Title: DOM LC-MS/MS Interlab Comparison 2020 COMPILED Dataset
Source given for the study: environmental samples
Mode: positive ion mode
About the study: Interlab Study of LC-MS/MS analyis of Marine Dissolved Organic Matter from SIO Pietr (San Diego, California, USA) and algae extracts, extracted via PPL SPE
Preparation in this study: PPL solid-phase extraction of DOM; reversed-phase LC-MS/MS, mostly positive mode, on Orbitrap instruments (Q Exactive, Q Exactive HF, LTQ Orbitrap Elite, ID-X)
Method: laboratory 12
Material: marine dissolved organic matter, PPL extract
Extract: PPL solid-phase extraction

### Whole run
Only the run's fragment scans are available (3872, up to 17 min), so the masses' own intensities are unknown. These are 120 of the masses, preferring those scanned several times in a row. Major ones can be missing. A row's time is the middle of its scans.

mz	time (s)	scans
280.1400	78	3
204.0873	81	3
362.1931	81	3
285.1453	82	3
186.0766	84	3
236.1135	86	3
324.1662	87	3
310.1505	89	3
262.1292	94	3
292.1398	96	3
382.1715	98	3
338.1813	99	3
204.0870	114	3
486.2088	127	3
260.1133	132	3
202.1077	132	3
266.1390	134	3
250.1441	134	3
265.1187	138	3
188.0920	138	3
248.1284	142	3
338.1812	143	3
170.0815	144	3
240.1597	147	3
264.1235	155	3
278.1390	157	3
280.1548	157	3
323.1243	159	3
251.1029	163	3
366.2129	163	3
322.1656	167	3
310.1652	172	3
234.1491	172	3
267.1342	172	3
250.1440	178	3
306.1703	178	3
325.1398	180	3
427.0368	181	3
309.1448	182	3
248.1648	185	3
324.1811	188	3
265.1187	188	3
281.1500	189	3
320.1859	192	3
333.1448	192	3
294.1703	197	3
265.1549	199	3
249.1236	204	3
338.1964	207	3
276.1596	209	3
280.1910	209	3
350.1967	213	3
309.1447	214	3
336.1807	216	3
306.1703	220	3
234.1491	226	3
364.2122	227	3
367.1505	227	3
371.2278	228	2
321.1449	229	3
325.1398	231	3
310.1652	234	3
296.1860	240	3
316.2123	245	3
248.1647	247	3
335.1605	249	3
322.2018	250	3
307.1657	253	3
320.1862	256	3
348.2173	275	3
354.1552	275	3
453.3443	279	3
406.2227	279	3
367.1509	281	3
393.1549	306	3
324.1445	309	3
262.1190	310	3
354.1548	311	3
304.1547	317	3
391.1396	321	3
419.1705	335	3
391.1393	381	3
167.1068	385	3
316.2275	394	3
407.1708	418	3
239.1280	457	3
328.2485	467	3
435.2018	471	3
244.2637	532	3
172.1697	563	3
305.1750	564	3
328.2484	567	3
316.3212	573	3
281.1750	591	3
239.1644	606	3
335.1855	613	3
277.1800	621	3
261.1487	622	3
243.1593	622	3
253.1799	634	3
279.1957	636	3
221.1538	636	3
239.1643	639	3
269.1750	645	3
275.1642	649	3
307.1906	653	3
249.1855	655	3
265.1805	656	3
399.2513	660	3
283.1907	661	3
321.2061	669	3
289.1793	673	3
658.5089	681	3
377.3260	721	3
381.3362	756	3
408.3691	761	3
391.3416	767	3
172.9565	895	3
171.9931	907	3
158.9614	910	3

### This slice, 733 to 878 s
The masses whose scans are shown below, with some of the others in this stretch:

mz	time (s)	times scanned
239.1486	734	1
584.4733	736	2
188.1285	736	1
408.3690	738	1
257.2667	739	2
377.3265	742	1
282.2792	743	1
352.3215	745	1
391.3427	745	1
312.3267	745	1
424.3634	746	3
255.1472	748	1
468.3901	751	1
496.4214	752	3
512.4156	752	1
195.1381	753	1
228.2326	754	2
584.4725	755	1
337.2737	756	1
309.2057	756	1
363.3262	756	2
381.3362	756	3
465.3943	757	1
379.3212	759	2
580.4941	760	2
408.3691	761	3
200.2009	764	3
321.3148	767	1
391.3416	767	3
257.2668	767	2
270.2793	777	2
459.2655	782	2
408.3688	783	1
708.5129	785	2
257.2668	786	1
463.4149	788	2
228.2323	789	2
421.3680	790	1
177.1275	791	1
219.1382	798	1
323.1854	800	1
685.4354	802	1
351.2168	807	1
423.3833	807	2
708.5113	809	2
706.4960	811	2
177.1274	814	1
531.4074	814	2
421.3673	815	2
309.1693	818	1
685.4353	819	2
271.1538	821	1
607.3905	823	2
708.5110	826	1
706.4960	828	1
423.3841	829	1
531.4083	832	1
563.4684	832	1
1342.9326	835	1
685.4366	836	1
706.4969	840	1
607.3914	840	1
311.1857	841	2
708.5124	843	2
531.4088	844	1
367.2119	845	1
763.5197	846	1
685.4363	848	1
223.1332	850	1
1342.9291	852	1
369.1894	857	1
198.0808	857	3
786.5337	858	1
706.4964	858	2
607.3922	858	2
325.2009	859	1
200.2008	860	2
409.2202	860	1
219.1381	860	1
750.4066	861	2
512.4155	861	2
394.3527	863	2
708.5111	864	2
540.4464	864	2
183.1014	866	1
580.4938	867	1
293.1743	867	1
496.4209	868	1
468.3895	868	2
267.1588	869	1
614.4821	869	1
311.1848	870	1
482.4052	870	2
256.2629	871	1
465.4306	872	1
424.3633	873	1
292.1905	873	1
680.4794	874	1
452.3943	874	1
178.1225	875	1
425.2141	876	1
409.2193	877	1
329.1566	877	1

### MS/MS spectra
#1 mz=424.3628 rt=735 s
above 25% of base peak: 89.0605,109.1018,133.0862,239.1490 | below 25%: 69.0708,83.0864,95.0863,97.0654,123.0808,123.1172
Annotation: [M+NH4]+ of C22H46O6; probably Laureth-5, CCCCCCCCCCCCOCCOCCOCCOCCOCCO or a near isomer. Class: Organooxygen compounds.
Annotated peaks:
239.1490 C10H23O6+
123.1172 C9H15+
109.1018 C8H13+
97.0654 C6H9O+
95.0863 C7H11+
83.0864 C6H11+
69.0708 C5H9+
Possible structures for C22H46O6 [M+NH4]+ (probability):
Laureth-5, CCCCCCCCCCCCOCCOCCOCCOCCOCCO 0.18
CCCCCCCCCCC(C)OCCOCCOCCOCCOCCO 0.08
CCCCCCCCCC(CC)OCCOCCOCCOCCOCCO 0.05
none of these 0.69

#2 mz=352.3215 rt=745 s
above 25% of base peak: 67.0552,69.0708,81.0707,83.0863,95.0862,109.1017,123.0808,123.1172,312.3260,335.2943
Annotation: The ion is C22H42NO2+. A better scan would help confirm this.
Annotated peaks:
335.2943 C22H39O2+ (NH3 lost)
123.1172 C9H15+
109.1017 C8H13+
95.0862 C7H11+
83.0863 C6H11+
81.0707 C6H9+
69.0708 C5H9+
67.0552 C5H7+

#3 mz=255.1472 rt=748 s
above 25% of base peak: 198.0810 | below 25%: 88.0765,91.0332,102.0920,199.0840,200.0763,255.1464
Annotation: [M+H]+ of C11H19N5S, probably Irgarol, CSc1nc(NC2CC2)nc(NC(C)(C)C)n1. The selected precursor is its M+1 isotope peak.

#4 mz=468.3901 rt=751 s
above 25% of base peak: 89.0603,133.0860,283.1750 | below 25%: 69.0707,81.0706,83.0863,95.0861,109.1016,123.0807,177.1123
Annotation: Small ions: 109.1016 C8H13+, 95.0861 C7H11+, 89.0603 C4H9O2+, 83.0863 C6H11+, 81.0706 C6H9+, 69.0707 C5H9+.

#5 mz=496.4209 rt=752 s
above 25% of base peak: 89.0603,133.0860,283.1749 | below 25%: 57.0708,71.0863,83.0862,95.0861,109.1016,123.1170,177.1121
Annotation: Best ion formula, uncertain: C26H58NO7+.
Annotated peaks:
283.1749 C12H27O7+
123.1170 C9H15+
109.1016 C8H13+
95.0861 C7H11+
83.0862 C6H11+
71.0863 C5H11+
57.0708 C4H9+
Possible structures for C26H54O7 [M+NH4]+ (probability):
3,6,9,12,15,18-Hexaoxadotriacontan-1-ol, CCCCCCCCCCCCCCOCCOCCOCCOCCOCCOCCO 0.41
none of these 0.59

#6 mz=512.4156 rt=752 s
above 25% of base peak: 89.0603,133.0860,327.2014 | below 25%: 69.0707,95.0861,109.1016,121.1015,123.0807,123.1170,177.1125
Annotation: Tentatively Dodecylheptaglycol, CCCCCCCCCCCCOCCOCCOCCOCCOCCOCCOCCO or a related isomer (C26H54O8, [M+NH4]+). Class: Organooxygen compounds.
Annotated peaks:
327.2014 C14H31O8+
177.1125 C8H17O4+
123.1170 C9H15+
109.1016 C8H13+
95.0861 C7H11+
89.0603 C4H9O2+
69.0707 C5H9+

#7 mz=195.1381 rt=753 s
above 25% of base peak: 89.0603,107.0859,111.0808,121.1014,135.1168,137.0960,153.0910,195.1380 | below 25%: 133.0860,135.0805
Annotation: Likely formula C12H18O2 ([M+H]+, ion C12H19O2+).
Annotated peaks:
195.1380 C12H19O2+ (precursor)
153.0910 C9H13O2+ (C3H6 lost)
137.0960 C9H13O+ (C3H6O lost)
135.1168 C10H15+ (C2H4O2 lost)
135.0805 C9H11O+ (C3H8O lost)
111.0808 C7H11O+ (C5H8O lost)
107.0859 C8H11+ (C4H8O2 lost)

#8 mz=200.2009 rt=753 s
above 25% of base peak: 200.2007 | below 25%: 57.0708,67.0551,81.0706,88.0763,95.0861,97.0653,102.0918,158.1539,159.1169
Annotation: Likely formula C12H25NO ([M+H]+, ion C12H26NO+).
Annotated peaks:
200.2007 C12H26NO+ (precursor)
158.1539 C9H20NO+ (C3H6 lost)
102.0918 C5H12NO+ (C7H14 lost)
97.0653 C6H9O+
95.0861 C7H11+
88.0763 C4H10NO+
81.0706 C6H9+
67.0551 C5H7+
57.0708 C4H9+

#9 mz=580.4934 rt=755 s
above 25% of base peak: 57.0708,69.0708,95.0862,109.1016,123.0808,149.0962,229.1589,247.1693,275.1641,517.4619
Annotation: Likely formula C35H62O5 ([M+NH4]+, ion C35H66NO5+).
Annotated peaks:
517.4619 C34H61O3+ (CH5NO2 lost)
275.1641 C17H23O3+
247.1693 C16H23O2+
229.1589 C16H21O+
149.0962 C10H13O+
109.1016 C8H13+
95.0862 C7H11+
69.0708 C5H9+
57.0708 C4H9+

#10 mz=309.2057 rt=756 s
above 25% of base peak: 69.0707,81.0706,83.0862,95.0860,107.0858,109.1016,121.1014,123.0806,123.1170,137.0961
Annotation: The ion is C18H29O4+.
Annotated peaks:
137.0961 C9H13O+
123.1170 C9H15+
109.1016 C8H13+
107.0858 C8H11+
95.0860 C7H11+
83.0862 C6H11+
81.0706 C6H9+
69.0707 C5H9+

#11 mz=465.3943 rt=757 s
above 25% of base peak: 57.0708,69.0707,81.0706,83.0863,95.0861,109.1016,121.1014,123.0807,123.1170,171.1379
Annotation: Best ion formula, uncertain: C29H53O4+.
Annotated peaks:
171.1379 C10H19O2+
123.1170 C9H15+
109.1016 C8H13+
95.0861 C7H11+
83.0863 C6H11+
81.0706 C6H9+
69.0707 C5H9+
57.0708 C4H9+

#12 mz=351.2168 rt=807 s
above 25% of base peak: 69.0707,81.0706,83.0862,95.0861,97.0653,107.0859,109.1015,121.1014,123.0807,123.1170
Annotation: Formula candidates: C20H31O5+, score 0.83. Assuming C20H31O5+: assigned product ions: 123.1170 C9H15+, 109.1015 C8H13+, 107.0859 C8H11+, 97.0653 C6H9O+, 95.0861 C7H11+, 83.0862 C6H11+, 81.0706 C6H9+, 69.0707 C5H9+.

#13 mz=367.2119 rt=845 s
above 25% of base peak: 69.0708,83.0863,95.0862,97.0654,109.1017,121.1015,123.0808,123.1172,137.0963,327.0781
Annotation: Best ion formula, uncertain: C20H31O6+.
Annotated peaks:
137.0963 C9H13O+
123.1172 C9H15+
109.1017 C8H13+
97.0654 C6H9O+
95.0862 C7H11+
83.0863 C6H11+
69.0708 C5H9+

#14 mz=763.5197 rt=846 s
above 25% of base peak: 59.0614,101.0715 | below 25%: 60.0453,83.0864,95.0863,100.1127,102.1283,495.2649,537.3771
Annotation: Small ions: 102.1283 C6H16N+, 101.0715 C4H9N2O+, 100.1127 C6H14N+, 60.0453 C2H6NO+, 59.0614 C2H7N2+.

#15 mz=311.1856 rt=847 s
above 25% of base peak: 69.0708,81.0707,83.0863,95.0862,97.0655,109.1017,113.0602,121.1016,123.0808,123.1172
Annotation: Best ion formula, uncertain: C17H27O5+. Another ion of the same compound would help confirm this.
Annotated peaks:
123.1172 C9H15+
113.0602 C6H9O2+
109.1017 C8H13+
97.0655 C6H9O+
95.0862 C7H11+
83.0863 C6H11+
81.0707 C6H9+
69.0708 C5H9+

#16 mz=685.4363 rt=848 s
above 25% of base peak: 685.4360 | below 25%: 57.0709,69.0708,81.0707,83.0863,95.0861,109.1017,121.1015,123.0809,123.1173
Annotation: [M+Na]+ of C42H63O4P, probably Tris(2,4-di-tert-butylphenyl)phosphate, CC(C)(C)c1ccc(OP(=O)(Oc2ccc(C(C)(C)C)cc2C(C)(C)C)Oc2ccc(C(C)(C)C)cc2C(C)(C)C)c(C(C)(C)C)c1. Class: Organic phosphoric acids and derivatives. Another ion of the same compound would help confirm this.
Annotated peaks:
685.4360 C42H63NaO4P+ (precursor)
123.1173 C9H15+
109.1017 C8H13+
95.0861 C7H11+
83.0863 C6H11+
81.0707 C6H9+
69.0708 C5H9+
57.0709 C4H9+

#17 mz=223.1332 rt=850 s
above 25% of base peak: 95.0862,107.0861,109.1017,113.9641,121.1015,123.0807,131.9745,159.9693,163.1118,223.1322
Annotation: Likely formula C13H18O3 ([M+H]+, ion C13H19O3+).
Annotated peaks:
223.1322 C13H19O3+ (precursor)
163.1118 C11H15O+ (C2H4O2 lost)
109.1017 C8H13+
107.0861 C8H11+
95.0862 C7H11+

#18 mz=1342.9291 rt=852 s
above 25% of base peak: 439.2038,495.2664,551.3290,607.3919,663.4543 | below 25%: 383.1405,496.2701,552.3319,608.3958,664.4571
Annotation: The ion is C84H130NO8P2+. Another ion of the same compound would help confirm this. Much of the strong signal is not assigned to this ion.

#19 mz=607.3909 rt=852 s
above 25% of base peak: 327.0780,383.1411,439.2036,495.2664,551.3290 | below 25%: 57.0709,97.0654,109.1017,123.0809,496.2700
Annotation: Likely formula C38H55O4P ([M+H]+, ion C38H56O4P+).
Annotated peaks:
551.3290 C34H48O4P+ (C4H8 lost)
495.2664 C30H40O4P+
439.2036 C26H32O4P+
383.1411 C22H24O4P+
327.0780 C18H16O4P+
109.1017 C8H13+
97.0654 C6H9O+
57.0709 C4H9+
Possible structures for C38H55O4P [M+H]+ (probability):
CC(C)(C)c1ccc(OP(=O)(Oc2ccc(C(C)(C)C)cc2C(C)(C)C)Oc2ccc(C(C)(C)C)cc2C(C)(C)C)cc1 (in silico) 0.20
none of these 0.80

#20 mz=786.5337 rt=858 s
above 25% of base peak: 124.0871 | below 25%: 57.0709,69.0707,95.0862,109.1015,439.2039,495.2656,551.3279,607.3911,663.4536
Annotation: Small ions: 124.0871 C6H10N3+, 109.1015 C8H13+, 95.0862 C7H11+, 69.0707 C5H9+, 57.0709 C4H9+.

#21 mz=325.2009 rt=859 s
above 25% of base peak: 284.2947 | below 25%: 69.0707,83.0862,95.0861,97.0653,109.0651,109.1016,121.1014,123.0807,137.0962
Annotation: Small ions: 109.1016 C8H13+, 97.0653 C6H9O+, 95.0861 C7H11+, 83.0862 C6H11+, 69.0707 C5H9+.

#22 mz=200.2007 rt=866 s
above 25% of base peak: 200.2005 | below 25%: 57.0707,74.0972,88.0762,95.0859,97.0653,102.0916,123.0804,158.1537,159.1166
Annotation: Likely formula C12H25NO ([M+H]+, ion C12H26NO+).
Annotated peaks:
200.2005 C12H26NO+ (precursor)
158.1537 C9H20NO+ (C3H6 lost)
102.0916 C5H12NO+ (C7H14 lost)
97.0653 C6H9O+
95.0859 C7H11+
88.0762 C4H10NO+
74.0972 C4H12N+
57.0707 C4H9+

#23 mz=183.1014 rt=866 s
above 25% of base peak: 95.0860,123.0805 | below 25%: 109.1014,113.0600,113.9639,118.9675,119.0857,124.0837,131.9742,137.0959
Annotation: Likely formula C10H14O3 ([M+H]+, ion C10H15O3+).
Annotated peaks:
137.0959 C9H13O+ (CH2O2 lost)
119.0857 C9H11+ (CH2O2 + H2O lost)
113.0600 C6H9O2+ (C4H6O lost)
109.1014 C8H13+ (C2H2O3 lost)
95.0860 C7H11+ (C3H4O3 lost)

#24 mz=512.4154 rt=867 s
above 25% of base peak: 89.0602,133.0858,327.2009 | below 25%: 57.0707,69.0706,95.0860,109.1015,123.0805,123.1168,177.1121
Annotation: Likely formula C26H54O8 ([M+NH4]+, ion C26H58NO8+).
Annotated peaks:
327.2009 C14H31O8+
177.1121 C8H17O4+
123.1168 C9H15+
109.1015 C8H13+
95.0860 C7H11+
89.0602 C4H9O2+
69.0706 C5H9+
57.0707 C4H9+

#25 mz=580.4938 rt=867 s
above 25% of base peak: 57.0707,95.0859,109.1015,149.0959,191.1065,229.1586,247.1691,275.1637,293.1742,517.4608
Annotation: Likely formula C35H62O5 ([M+NH4]+, ion C35H66NO5+).
Annotated peaks:
517.4608 C34H61O3+ (CH5NO2 lost)
293.1742 C17H25O4+
275.1637 C17H23O3+
247.1691 C16H23O2+
229.1586 C16H21O+
191.1065 C12H15O2+
149.0959 C10H13O+
109.1015 C8H13+
95.0859 C7H11+
57.0707 C4H9+

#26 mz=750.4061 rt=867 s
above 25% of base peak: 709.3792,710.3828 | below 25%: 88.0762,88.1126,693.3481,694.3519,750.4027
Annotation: Small ions: 88.1126 C5H14N+, 88.0762 C4H10NO+.

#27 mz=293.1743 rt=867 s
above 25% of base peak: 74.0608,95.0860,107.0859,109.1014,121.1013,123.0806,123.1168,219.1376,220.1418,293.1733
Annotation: Likely formula C17H24O4 ([M+H]+, ion C17H25O4+).
Annotated peaks:
293.1733 C17H25O4+ (precursor)
219.1376 C14H19O2+ (C3H6O2 lost)
123.1168 C9H15+
109.1014 C8H13+
107.0859 C8H11+
95.0860 C7H11+

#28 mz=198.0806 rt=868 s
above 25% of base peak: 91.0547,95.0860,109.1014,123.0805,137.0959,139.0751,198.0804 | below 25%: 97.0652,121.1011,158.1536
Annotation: Best ion formula, uncertain: C7H12N5S+. May be an in-source fragment.
Annotated peaks:
198.0804 C7H12N5S+ (precursor)
137.0959 C7H11N3+•

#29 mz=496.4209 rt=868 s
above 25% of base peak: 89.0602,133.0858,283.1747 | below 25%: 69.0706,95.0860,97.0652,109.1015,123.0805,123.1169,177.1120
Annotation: Best ion formula, uncertain: C26H58NO7+.
Annotated peaks:
283.1747 C12H27O7+
123.1169 C9H15+
109.1015 C8H13+
97.0652 C6H9O+
95.0860 C7H11+
69.0706 C5H9+
Possible structures for C26H54O7 [M+NH4]+ (probability):
3,6,9,12,15,18-Hexaoxadotriacontan-1-ol, CCCCCCCCCCCCCCOCCOCCOCCOCCOCCOCCO 0.41
none of these 0.59

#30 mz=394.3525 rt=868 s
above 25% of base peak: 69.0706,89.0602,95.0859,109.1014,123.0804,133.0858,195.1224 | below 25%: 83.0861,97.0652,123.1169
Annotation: Likely formula C21H44O5 ([M+NH4]+, ion C21H48NO5+). Class: Organooxygen compounds. A better scan would help confirm this.
Annotated peaks:
195.1224 C8H19O5+
123.1169 C9H15+
109.1014 C8H13+
97.0652 C6H9O+
95.0859 C7H11+
83.0861 C6H11+
69.0706 C5H9+
Possible structures for C21H44O5 [M+NH4]+ (probability):
2-[2-[2-(2-tridecoxyethoxy)ethoxy]ethoxy]ethanol, CCCCCCCCCCCCCOCCOCCOCCOCCO 0.12
2-[2-[2-(2-tridecan-7-yloxyethoxy)ethoxy]ethoxy]ethanol, CCCCCCC(CCCCCC)OCCOCCOCCOCCO 0.06
CCCCCCCCCCCC(C)OCCOCCOCCOCCO (in silico) 0.04
none of these 0.78

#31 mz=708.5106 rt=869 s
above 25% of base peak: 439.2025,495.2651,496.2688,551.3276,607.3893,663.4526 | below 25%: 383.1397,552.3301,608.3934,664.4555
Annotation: Precursor loses C2H7N to 663.4526.

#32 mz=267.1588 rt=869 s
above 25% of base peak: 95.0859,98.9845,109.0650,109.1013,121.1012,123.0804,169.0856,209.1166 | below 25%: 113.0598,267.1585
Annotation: The ion is C15H23O4+.
Annotated peaks:
267.1585 C15H23O4+ (precursor)
169.0856 C9H13O3+ (C6H10O lost)
113.0598 C6H9O2+
109.1013 C8H13+
109.0650 C7H9O+
95.0859 C7H11+

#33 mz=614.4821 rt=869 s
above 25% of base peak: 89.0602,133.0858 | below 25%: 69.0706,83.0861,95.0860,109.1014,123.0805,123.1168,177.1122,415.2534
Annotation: Best ion formula, uncertain: C31H68NO10+.
Annotated peaks:
415.2534 C18H39O10+
177.1122 C8H17O4+
123.1168 C9H15+
109.1014 C8H13+
95.0860 C7H11+
89.0602 C4H9O2+
83.0861 C6H11+
69.0706 C5H9+
Possible structures for C31H64O10 [M+NH4]+ (probability):
CCCCCCCCCCCCCOCCOCCOCCOCCOCCOCCOCCOCCOCCO 0.18
none of these 0.82

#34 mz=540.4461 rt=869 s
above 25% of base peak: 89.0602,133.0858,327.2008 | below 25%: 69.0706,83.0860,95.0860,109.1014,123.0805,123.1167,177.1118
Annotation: Small ions: 123.1167 C9H15+, 109.1014 C8H13+, 95.0860 C7H11+, 89.0602 C4H9O2+, 83.0860 C6H11+, 69.0706 C5H9+.

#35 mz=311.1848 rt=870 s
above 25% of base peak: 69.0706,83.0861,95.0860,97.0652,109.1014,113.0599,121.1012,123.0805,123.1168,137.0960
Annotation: Best ion formula, uncertain: C17H27O5+. Another ion of the same compound would help confirm this.
Annotated peaks:
137.0960 C9H13O+
123.1168 C9H15+
113.0599 C6H9O2+
109.1014 C8H13+
97.0652 C6H9O+
95.0860 C7H11+
83.0861 C6H11+
69.0706 C5H9+

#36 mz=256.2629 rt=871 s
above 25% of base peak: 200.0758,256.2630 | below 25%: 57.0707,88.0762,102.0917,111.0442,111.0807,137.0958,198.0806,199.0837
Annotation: Best ion formula, uncertain: C16H34NO+. A better scan would help confirm this.

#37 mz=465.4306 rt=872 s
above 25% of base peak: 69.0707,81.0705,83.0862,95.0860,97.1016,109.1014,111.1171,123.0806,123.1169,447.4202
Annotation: Best ion formula, uncertain: C30H57O3+.
Annotated peaks:
447.4202 C30H55O2+ (H2O lost)
123.1169 C9H15+
111.1171 C8H15+
109.1014 C8H13+
97.1016 C7H13+
95.0860 C7H11+
83.0862 C6H11+
81.0705 C6H9+
69.0707 C5H9+

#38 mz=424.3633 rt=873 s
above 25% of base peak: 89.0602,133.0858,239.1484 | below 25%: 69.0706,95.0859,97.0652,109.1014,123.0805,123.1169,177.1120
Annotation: [M+NH4]+ of C22H46O6; probably Laureth-5, CCCCCCCCCCCCOCCOCCOCCOCCOCCO or a near isomer. Class: Organooxygen compounds.
Annotated peaks:
123.1169 C9H15+
109.1014 C8H13+
97.0652 C6H9O+
95.0859 C7H11+
69.0706 C5H9+
Possible structures for C22H46O6 [M+NH4]+ (probability):
Laureth-5, CCCCCCCCCCCCOCCOCCOCCOCCOCCO 0.18
CCCCCCCCCCC(C)OCCOCCOCCOCCOCCO 0.08
CCCCCCCCCC(CC)OCCOCCOCCOCCOCCO 0.05
none of these 0.69

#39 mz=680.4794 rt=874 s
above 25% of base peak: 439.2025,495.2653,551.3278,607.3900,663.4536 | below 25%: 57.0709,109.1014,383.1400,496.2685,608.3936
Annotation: [M+NH4]+ of C42H63O4P, probably Tris(2,4-di-tert-butylphenyl)phosphate, CC(C)(C)c1ccc(OP(=O)(Oc2ccc(C(C)(C)C)cc2C(C)(C)C)Oc2ccc(C(C)(C)C)cc2C(C)(C)C)c(C(C)(C)C)c1. Class: Organic phosphoric acids and derivatives.
Annotated peaks:
663.4536 C42H64O4P+ (NH3 lost)
607.3900 C38H56O4P+ (C4H11N lost)
551.3278 C34H48O4P+
495.2653 C30H40O4P+
439.2025 C26H32O4P+
383.1400 C22H24O4P+
109.1014 C8H13+
57.0709 C4H9+
Possible structures for C42H63O4P [M+NH4]+ (probability):
Tris(2,4-di-tert-butylphenyl)phosphate, CC(C)(C)c1ccc(OP(=O)(Oc2ccc(C(C)(C)C)cc2C(C)(C)C)Oc2ccc(C(C)(C)C)cc2C(C)(C)C)c(C(C)(C)C)c1 0.83
none of these 0.17

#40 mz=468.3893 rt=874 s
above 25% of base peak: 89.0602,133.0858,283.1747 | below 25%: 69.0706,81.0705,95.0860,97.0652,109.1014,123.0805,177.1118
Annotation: Likely formula C24H50O7 ([M+NH4]+, ion C24H54NO7+).
Annotated peaks:
283.1747 C12H27O7+
109.1014 C8H13+
97.0652 C6H9O+
95.0860 C7H11+
81.0705 C6H9+
69.0706 C5H9+
Possible structures for C24H50O7 [M+NH4]+ (probability):
Hexaethylene glycol monododecyl ether, CCCCCCCCCCCCOCCOCCOCCOCCOCCOCCO 0.38
CCCCCCCCCCC(C)OCCOCCOCCOCCOCCOCCO (in silico) 0.05
none of these 0.57

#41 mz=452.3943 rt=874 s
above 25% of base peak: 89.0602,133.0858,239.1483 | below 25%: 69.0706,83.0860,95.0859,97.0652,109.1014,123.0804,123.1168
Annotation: Best ion formula, uncertain: C24H54NO6+. A better scan would help confirm this.
Annotated peaks:
123.1168 C9H15+
109.1014 C8H13+
97.0652 C6H9O+
95.0859 C7H11+
83.0860 C6H11+
69.0706 C5H9+
Possible structures for C24H50O6 [M+NH4]+ (probability):
CCCCCCCCCCCCCCOCCOCCOCCOCCOCCO 0.24
none of these 0.76

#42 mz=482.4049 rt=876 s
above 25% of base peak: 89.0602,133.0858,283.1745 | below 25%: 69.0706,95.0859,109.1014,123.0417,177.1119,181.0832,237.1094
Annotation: Likely formula C25H52O7 ([M+NH4]+, ion C25H56NO7+).
Annotated peaks:
109.1014 C8H13+
95.0859 C7H11+
69.0706 C5H9+
Possible structures for C25H52O7 [M+NH4]+ (probability):
CCCCCCCCCCCCCOCCOCCOCCOCCOCCOCCO 0.13
CCCCCCCCCCCC(C)OCCOCCOCCOCCOCCOCCO (in silico) 0.07
none of these 0.80

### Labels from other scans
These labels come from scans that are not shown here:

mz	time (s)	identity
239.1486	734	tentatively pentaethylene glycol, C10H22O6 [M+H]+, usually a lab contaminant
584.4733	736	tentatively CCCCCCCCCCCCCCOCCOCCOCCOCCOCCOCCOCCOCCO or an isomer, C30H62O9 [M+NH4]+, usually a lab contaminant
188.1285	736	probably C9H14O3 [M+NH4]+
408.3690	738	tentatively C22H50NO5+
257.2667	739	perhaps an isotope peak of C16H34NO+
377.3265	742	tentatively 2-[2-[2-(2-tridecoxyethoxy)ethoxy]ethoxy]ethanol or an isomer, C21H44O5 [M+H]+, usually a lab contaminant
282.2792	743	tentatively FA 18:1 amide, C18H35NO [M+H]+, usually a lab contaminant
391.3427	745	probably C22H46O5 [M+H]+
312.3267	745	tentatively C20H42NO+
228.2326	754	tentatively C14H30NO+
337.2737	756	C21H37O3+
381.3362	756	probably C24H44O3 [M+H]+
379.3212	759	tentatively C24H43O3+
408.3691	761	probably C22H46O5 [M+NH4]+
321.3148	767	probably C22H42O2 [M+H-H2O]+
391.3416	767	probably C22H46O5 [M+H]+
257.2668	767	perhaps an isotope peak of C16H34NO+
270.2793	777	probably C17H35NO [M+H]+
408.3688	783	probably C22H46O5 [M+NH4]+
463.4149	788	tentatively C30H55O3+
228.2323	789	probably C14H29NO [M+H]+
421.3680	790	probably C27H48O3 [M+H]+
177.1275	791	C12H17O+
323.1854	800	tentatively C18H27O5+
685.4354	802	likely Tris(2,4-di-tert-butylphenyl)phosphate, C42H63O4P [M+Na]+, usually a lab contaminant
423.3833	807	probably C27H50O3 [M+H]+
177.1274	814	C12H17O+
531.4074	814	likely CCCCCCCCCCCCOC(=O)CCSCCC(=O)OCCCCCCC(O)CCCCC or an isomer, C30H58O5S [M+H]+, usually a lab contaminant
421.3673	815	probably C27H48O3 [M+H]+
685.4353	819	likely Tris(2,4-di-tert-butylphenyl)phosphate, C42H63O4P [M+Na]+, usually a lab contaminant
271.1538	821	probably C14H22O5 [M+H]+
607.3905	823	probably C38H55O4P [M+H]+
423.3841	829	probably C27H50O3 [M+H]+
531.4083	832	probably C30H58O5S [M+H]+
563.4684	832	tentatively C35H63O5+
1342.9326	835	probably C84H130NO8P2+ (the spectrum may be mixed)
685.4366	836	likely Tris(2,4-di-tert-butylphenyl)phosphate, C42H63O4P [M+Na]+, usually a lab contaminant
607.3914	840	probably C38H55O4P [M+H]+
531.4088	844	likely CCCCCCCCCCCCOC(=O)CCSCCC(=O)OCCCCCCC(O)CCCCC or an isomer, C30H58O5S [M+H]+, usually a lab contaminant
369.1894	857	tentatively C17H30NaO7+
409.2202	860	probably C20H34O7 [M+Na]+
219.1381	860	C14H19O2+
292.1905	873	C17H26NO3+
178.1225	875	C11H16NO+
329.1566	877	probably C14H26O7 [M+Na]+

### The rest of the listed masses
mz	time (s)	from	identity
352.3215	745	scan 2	probably C22H42NO2+
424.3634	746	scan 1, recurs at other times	likely Laureth-5 or an isomer, C22H46O6 [M+NH4]+, usually a lab contaminant (perhaps background, or a peak's tail)
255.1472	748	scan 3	perhaps an isotope peak of C11H20N5S+
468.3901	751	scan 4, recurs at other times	no label (perhaps background, or a peak's tail)
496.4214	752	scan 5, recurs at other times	tentatively C26H58NO7+ (perhaps background, or a peak's tail)
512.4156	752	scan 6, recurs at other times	tentatively Dodecylheptaglycol or an isomer, C26H54O8 [M+NH4]+, usually a lab contaminant (perhaps background, or a peak's tail)
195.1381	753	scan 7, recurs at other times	probably C12H18O2 [M+H]+ (perhaps background, or a peak's tail)
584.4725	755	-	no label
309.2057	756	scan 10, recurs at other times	C18H29O4+ (perhaps background, or a peak's tail)
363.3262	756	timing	probably [M+H-H2O]+ of the molecule that gives 381.3362 (C24H44O3)
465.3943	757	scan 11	tentatively C29H53O4+
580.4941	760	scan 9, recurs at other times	probably C35H62O5 [M+NH4]+ (perhaps background, or a peak's tail)
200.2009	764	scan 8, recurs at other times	probably C12H25NO [M+H]+ (perhaps background, or a peak's tail)
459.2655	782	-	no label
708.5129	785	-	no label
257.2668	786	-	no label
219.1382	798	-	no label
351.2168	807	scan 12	no label
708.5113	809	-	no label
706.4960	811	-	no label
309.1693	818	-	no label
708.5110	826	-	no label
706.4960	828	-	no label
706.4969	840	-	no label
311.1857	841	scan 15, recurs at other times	tentatively C17H27O5+ (perhaps background, or a peak's tail)
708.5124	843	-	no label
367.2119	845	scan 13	tentatively C20H31O6+
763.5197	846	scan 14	no label
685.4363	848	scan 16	likely Tris(2,4-di-tert-butylphenyl)phosphate, C42H63O4P [M+Na]+, usually a lab contaminant
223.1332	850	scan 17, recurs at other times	probably C13H18O3 [M+H]+ (perhaps background, or a peak's tail)
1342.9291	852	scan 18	probably C84H130NO8P2+ (the spectrum may be mixed)
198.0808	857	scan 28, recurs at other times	tentatively C7H12N5S+ (perhaps background, or a peak's tail)
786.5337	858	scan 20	no label
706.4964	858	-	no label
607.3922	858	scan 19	probably C38H55O4P [M+H]+
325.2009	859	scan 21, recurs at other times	no label (perhaps background, or a peak's tail)
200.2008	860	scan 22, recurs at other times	probably C12H25NO [M+H]+ (perhaps background, or a peak's tail)
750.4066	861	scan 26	no label
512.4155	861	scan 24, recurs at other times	probably C26H54O8 [M+NH4]+ (perhaps background, or a peak's tail)
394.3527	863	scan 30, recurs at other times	probably C21H44O5 [M+NH4]+ (perhaps background, or a peak's tail)
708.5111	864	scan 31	no label
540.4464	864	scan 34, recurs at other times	no label (perhaps background, or a peak's tail)
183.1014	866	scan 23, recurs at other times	probably C10H14O3 [M+H]+ (perhaps background, or a peak's tail)
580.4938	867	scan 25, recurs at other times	probably C35H62O5 [M+NH4]+ (perhaps background, or a peak's tail)
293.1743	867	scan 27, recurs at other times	probably C17H24O4 [M+H]+ (perhaps background, or a peak's tail)
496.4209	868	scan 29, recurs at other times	tentatively C26H58NO7+ (perhaps background, or a peak's tail)
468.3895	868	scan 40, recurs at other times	probably C24H50O7 [M+NH4]+ (perhaps background, or a peak's tail)
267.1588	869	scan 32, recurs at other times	C15H23O4+ (perhaps background, or a peak's tail)
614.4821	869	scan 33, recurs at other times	tentatively C31H68NO10+ (perhaps background, or a peak's tail)
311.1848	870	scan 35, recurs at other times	tentatively C17H27O5+ (perhaps background, or a peak's tail)
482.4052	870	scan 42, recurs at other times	probably C25H52O7 [M+NH4]+ (perhaps background, or a peak's tail)
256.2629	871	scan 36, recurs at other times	tentatively C16H34NO+ (perhaps background, or a peak's tail)
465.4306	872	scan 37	tentatively C30H57O3+
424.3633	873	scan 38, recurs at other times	likely Laureth-5 or an isomer, C22H46O6 [M+NH4]+, usually a lab contaminant (perhaps background, or a peak's tail)
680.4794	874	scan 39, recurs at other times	likely Tris(2,4-di-tert-butylphenyl)phosphate, C42H63O4P [M+NH4]+, usually a lab contaminant (perhaps background, or a peak's tail)
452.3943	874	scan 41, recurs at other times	tentatively C24H54NO6+ (perhaps background, or a peak's tail)
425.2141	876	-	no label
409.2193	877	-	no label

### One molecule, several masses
- At 756 s, 2 masses probably come from one molecule, C24H44O3: 381.3362 [M+H]+ and 363.3262 [M+H-H2O]+.